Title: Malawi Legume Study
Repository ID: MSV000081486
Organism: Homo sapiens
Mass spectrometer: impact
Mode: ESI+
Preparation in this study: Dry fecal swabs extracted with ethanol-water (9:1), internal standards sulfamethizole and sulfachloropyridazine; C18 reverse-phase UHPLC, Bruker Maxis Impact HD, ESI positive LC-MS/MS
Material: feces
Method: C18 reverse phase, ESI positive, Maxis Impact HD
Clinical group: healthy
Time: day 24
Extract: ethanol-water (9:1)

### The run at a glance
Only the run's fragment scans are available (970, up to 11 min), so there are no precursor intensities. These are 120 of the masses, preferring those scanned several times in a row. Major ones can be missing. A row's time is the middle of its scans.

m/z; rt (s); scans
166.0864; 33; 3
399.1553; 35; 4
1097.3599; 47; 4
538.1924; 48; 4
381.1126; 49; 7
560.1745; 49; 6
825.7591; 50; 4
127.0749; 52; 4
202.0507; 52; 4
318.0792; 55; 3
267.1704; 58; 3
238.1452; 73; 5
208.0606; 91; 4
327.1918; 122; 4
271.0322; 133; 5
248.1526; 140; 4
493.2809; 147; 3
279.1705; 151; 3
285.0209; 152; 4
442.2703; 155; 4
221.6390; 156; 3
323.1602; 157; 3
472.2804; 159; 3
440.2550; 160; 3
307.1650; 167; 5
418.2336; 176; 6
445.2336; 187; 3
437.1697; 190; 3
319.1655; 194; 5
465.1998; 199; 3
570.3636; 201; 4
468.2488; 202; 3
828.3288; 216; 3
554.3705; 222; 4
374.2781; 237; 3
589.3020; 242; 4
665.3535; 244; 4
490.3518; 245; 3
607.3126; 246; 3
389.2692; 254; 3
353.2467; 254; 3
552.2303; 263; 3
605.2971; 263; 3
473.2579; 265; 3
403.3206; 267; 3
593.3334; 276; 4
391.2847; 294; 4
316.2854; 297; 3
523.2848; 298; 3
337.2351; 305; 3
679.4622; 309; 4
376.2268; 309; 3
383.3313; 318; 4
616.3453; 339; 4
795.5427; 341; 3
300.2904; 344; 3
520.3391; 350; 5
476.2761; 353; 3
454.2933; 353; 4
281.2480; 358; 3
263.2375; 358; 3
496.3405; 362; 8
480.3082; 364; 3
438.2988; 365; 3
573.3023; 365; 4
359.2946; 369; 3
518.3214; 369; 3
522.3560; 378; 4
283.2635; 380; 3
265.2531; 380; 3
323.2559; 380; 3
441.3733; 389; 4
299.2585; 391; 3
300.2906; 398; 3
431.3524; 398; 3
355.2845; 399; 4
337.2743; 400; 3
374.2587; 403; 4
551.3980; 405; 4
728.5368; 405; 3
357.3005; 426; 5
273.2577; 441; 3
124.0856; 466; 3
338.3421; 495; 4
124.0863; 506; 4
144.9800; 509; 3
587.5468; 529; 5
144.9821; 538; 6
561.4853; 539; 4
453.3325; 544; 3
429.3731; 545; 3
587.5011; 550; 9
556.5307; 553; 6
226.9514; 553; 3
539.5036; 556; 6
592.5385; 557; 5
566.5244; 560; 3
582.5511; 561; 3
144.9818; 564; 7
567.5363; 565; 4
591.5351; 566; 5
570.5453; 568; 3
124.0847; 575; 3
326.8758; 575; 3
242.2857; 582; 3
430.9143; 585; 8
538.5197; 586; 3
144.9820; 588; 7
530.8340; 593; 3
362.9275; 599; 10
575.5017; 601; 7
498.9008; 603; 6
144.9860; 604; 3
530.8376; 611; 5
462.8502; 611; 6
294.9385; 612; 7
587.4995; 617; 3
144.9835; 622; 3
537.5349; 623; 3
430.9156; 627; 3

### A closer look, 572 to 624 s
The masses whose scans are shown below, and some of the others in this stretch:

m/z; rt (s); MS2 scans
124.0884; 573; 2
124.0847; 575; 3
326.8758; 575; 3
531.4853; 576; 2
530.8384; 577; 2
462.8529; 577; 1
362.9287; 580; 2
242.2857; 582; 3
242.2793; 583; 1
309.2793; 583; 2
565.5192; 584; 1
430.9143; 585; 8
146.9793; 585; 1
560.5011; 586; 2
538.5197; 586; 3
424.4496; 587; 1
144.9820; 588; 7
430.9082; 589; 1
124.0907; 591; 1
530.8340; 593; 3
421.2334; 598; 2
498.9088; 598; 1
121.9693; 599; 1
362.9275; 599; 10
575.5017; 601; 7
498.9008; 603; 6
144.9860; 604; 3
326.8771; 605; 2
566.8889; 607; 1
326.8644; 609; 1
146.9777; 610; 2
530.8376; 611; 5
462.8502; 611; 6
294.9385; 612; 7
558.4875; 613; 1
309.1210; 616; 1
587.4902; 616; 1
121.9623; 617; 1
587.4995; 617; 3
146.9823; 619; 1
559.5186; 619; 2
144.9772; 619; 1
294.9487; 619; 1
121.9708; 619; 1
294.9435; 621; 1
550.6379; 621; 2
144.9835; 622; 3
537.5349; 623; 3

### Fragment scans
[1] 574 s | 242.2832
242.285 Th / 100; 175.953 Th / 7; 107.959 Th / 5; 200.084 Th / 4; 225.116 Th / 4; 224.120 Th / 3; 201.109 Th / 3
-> Tentative composition C16H36N+. This scan alone may not settle the call.

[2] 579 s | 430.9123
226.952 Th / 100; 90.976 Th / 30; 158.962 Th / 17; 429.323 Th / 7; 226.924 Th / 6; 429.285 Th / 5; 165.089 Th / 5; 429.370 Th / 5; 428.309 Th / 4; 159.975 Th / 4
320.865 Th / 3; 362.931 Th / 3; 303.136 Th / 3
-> Likely salt cluster ion.

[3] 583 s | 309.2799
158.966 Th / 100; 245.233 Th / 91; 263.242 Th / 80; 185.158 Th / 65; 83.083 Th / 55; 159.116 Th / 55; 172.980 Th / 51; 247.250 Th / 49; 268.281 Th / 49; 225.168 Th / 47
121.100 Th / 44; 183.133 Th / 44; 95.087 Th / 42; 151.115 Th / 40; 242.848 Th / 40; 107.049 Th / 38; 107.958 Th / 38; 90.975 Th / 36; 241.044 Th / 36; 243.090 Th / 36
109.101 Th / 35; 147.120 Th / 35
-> Tentative composition C20H37O2+.

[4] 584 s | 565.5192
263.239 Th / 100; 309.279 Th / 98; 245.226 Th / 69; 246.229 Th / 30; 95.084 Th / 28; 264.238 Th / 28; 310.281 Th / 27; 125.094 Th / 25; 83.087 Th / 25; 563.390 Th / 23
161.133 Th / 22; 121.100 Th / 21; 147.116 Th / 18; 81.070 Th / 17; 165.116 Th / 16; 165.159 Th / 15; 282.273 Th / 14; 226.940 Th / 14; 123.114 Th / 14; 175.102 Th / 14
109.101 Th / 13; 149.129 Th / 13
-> The ion is C36H69O4+.
Peak formulas, by exact mass:
- 309.279 = C20H37O2+
- 263.239 = C18H31O+
- 245.226 = C18H29+
- 161.133 = C12H17+
- 147.116 = C11H15+
- 121.100 = C9H13+
- 109.101 = C8H13+
- 83.087 = C6H11+
- 81.070 = C6H9+

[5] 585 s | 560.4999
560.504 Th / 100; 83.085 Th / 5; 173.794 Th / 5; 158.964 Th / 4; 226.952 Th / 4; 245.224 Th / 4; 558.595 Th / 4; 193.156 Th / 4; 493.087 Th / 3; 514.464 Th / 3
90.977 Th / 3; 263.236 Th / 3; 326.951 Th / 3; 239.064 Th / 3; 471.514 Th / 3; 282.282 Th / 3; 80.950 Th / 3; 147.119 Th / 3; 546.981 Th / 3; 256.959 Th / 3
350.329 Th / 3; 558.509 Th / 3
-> Tentative composition C36H66NO3+. This scan alone may not settle the call.

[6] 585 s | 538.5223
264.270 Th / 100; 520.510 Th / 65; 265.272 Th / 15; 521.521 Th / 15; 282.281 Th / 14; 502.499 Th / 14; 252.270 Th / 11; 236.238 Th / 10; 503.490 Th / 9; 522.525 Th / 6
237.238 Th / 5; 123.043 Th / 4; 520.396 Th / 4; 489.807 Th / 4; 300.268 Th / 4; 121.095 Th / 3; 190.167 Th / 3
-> Cer 18:1;O2/16:0, C34H67NO3, [M+H]+; ceramide by its class-specific fragments. Double-bond positions are not determined.
Peak formulas, by exact mass:
- 520.510 = C34H66NO2+ loss of H2O
- 502.499 = C34H64NO+ loss of 2 H2O
- 282.281 = C18H36NO+
- 264.270 = C18H34N+
- 252.270 = C17H34N+
- 236.238 = C16H30N+
- 123.043 = C7H7O2+

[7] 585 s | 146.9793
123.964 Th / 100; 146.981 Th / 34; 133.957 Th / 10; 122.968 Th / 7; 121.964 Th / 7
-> Likely inorganic or metal-containing ion.

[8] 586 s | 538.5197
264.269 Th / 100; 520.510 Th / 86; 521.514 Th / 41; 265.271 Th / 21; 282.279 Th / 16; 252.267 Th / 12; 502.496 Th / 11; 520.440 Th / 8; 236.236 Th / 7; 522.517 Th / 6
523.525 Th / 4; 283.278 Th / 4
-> Lipid: Cer 18:1;O2/16:0 (C34H67NO3, [M+H]+).
Peak formulas, by exact mass:
- 520.510 = C34H66NO2+ loss of H2O
- 502.496 = C34H64NO+ loss of 2 H2O
- 282.279 = C18H36NO+
- 264.269 = C18H34N+
- 252.267 = C17H34N+
- 236.236 = C16H30N+

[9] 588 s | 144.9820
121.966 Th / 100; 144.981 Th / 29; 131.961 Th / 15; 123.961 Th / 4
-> Likely inorganic or metal-containing ion.

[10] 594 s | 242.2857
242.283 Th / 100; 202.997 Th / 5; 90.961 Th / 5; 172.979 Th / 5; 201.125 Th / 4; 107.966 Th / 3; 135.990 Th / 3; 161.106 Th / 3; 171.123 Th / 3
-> Tentative composition C16H36N+.

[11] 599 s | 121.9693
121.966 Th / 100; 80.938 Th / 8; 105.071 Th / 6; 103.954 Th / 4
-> Likely inorganic or metal-containing ion.

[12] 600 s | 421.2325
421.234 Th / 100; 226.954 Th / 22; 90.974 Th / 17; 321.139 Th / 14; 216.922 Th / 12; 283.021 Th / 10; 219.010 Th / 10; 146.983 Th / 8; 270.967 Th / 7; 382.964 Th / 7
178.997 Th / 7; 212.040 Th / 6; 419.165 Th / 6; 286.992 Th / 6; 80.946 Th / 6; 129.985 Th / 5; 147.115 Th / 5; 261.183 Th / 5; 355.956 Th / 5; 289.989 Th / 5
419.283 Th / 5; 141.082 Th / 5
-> Tentative composition C18H39NaO7P+.

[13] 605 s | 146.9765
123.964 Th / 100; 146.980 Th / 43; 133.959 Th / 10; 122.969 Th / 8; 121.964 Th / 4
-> Likely inorganic or metal-containing ion.

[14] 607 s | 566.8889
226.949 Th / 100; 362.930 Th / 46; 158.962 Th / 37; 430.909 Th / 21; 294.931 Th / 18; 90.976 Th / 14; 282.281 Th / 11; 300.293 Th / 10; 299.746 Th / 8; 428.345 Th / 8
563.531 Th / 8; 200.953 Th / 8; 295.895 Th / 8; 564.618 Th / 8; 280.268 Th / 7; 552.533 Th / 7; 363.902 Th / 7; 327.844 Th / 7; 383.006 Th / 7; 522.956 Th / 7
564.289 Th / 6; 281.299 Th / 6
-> Likely salt cluster ion. This scan alone may not settle the call.

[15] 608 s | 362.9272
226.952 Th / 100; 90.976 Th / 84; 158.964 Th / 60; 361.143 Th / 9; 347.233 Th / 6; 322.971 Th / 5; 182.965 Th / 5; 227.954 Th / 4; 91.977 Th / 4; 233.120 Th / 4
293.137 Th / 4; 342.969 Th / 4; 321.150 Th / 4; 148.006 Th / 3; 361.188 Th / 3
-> Likely salt cluster ion.

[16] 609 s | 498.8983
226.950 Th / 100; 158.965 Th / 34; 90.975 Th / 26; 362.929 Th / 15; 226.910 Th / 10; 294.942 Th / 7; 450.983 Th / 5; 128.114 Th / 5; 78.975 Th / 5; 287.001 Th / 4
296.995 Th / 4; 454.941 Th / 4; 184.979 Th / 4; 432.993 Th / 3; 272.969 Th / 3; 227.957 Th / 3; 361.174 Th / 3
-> Likely salt cluster ion.

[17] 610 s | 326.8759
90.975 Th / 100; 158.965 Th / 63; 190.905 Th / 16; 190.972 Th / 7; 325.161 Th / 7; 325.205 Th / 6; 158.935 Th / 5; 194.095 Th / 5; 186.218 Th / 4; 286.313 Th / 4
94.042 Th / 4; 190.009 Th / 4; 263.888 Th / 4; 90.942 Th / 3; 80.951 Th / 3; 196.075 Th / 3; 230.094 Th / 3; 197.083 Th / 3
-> Likely inorganic or metal-containing ion.

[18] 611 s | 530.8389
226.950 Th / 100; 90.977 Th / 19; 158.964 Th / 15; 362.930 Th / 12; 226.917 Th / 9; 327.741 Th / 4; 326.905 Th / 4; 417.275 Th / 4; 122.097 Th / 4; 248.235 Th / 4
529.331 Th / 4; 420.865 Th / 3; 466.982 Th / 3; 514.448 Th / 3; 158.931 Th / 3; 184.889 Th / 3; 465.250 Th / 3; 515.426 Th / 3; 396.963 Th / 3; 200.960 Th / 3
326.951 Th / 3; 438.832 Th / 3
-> Likely inorganic or metal-containing ion.

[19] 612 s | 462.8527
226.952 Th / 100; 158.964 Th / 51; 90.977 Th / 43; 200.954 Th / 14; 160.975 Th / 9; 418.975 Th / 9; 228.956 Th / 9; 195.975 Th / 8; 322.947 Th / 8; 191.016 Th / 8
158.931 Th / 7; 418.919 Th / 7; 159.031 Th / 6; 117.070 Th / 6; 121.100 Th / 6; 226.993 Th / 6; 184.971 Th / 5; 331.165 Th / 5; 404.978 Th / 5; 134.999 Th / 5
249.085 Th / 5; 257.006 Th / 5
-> Likely inorganic or metal-containing ion.

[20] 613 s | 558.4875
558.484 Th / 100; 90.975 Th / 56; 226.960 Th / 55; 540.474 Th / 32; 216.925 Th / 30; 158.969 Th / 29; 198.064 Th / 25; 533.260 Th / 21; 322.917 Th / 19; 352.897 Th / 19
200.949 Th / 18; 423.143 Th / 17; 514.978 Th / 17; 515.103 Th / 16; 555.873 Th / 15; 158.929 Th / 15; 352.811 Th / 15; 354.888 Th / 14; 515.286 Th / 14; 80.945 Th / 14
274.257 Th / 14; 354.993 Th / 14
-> Tentative composition C36H64NO3+. This scan alone may not settle the call. Much of the strong signal is not assigned to this ion.

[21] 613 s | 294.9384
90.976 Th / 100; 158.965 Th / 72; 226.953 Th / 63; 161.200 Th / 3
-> Likely salt cluster ion.

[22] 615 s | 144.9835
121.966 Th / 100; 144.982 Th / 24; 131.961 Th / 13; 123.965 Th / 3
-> Likely inorganic or metal-containing ion.

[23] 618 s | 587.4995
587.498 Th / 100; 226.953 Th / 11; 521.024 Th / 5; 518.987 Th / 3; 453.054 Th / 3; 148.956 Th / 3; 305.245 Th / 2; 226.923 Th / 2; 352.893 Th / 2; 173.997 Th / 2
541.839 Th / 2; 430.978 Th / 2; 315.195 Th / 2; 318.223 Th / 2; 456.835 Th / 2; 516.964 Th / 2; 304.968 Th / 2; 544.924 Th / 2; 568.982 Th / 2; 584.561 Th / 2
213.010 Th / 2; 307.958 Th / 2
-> Tentative composition C36H68NaO4+. Another ion of the same compound would help confirm this.

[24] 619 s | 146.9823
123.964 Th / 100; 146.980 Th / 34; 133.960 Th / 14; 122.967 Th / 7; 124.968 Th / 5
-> Likely inorganic or metal-containing ion.

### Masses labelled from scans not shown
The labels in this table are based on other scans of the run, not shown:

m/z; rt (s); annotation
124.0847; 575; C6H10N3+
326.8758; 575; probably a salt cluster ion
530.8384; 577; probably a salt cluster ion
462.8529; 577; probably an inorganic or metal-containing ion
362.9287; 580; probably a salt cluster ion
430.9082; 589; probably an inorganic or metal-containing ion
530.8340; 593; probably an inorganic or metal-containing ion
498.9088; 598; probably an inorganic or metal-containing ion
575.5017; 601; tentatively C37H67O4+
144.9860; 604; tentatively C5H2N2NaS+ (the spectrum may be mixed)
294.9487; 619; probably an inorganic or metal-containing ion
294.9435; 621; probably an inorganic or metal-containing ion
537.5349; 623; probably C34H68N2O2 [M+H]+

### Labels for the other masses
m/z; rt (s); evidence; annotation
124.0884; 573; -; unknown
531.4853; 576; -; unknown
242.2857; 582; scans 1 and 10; tentatively C16H36N+
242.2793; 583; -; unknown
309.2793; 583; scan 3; tentatively C20H37O2+
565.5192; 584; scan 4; C36H69O4+
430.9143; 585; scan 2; probably a salt cluster ion
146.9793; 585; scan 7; probably an inorganic or metal-containing ion
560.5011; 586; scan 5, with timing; tentatively C36H66NO3+, though it may just be [M+Na]+ of the molecule that gives 538.5197 (Cer 18:1;O2/16:0)
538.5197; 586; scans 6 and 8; Cer 18:1;O2/16:0, C34H67NO3 [M+H]+
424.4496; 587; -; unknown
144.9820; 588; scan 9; probably an inorganic or metal-containing ion
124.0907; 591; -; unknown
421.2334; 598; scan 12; tentatively C18H39NaO7P+
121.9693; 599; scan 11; probably an inorganic or metal-containing ion
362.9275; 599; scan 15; probably a salt cluster ion
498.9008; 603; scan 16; probably a salt cluster ion
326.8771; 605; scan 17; probably an inorganic or metal-containing ion
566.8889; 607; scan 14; probably a salt cluster ion
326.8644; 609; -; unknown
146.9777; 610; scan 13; probably an inorganic or metal-containing ion
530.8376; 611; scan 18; probably an inorganic or metal-containing ion
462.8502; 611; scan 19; probably an inorganic or metal-containing ion
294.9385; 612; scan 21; probably a salt cluster ion
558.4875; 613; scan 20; tentatively C36H64NO3+ (the spectrum may be mixed)
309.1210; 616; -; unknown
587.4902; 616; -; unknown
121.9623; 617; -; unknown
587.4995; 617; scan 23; tentatively C36H68NaO4+
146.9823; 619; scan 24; probably an inorganic or metal-containing ion
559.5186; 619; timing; probably [M+Na]+ of the molecule that gives 537.5349 (C34H68N2O2)
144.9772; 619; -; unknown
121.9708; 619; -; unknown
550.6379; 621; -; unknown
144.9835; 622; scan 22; probably an inorganic or metal-containing ion

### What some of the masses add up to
- At 623 s, 2 masses probably come from one molecule, C34H68N2O2: 537.5349 [M+H]+ and 559.5186 [M+Na]+.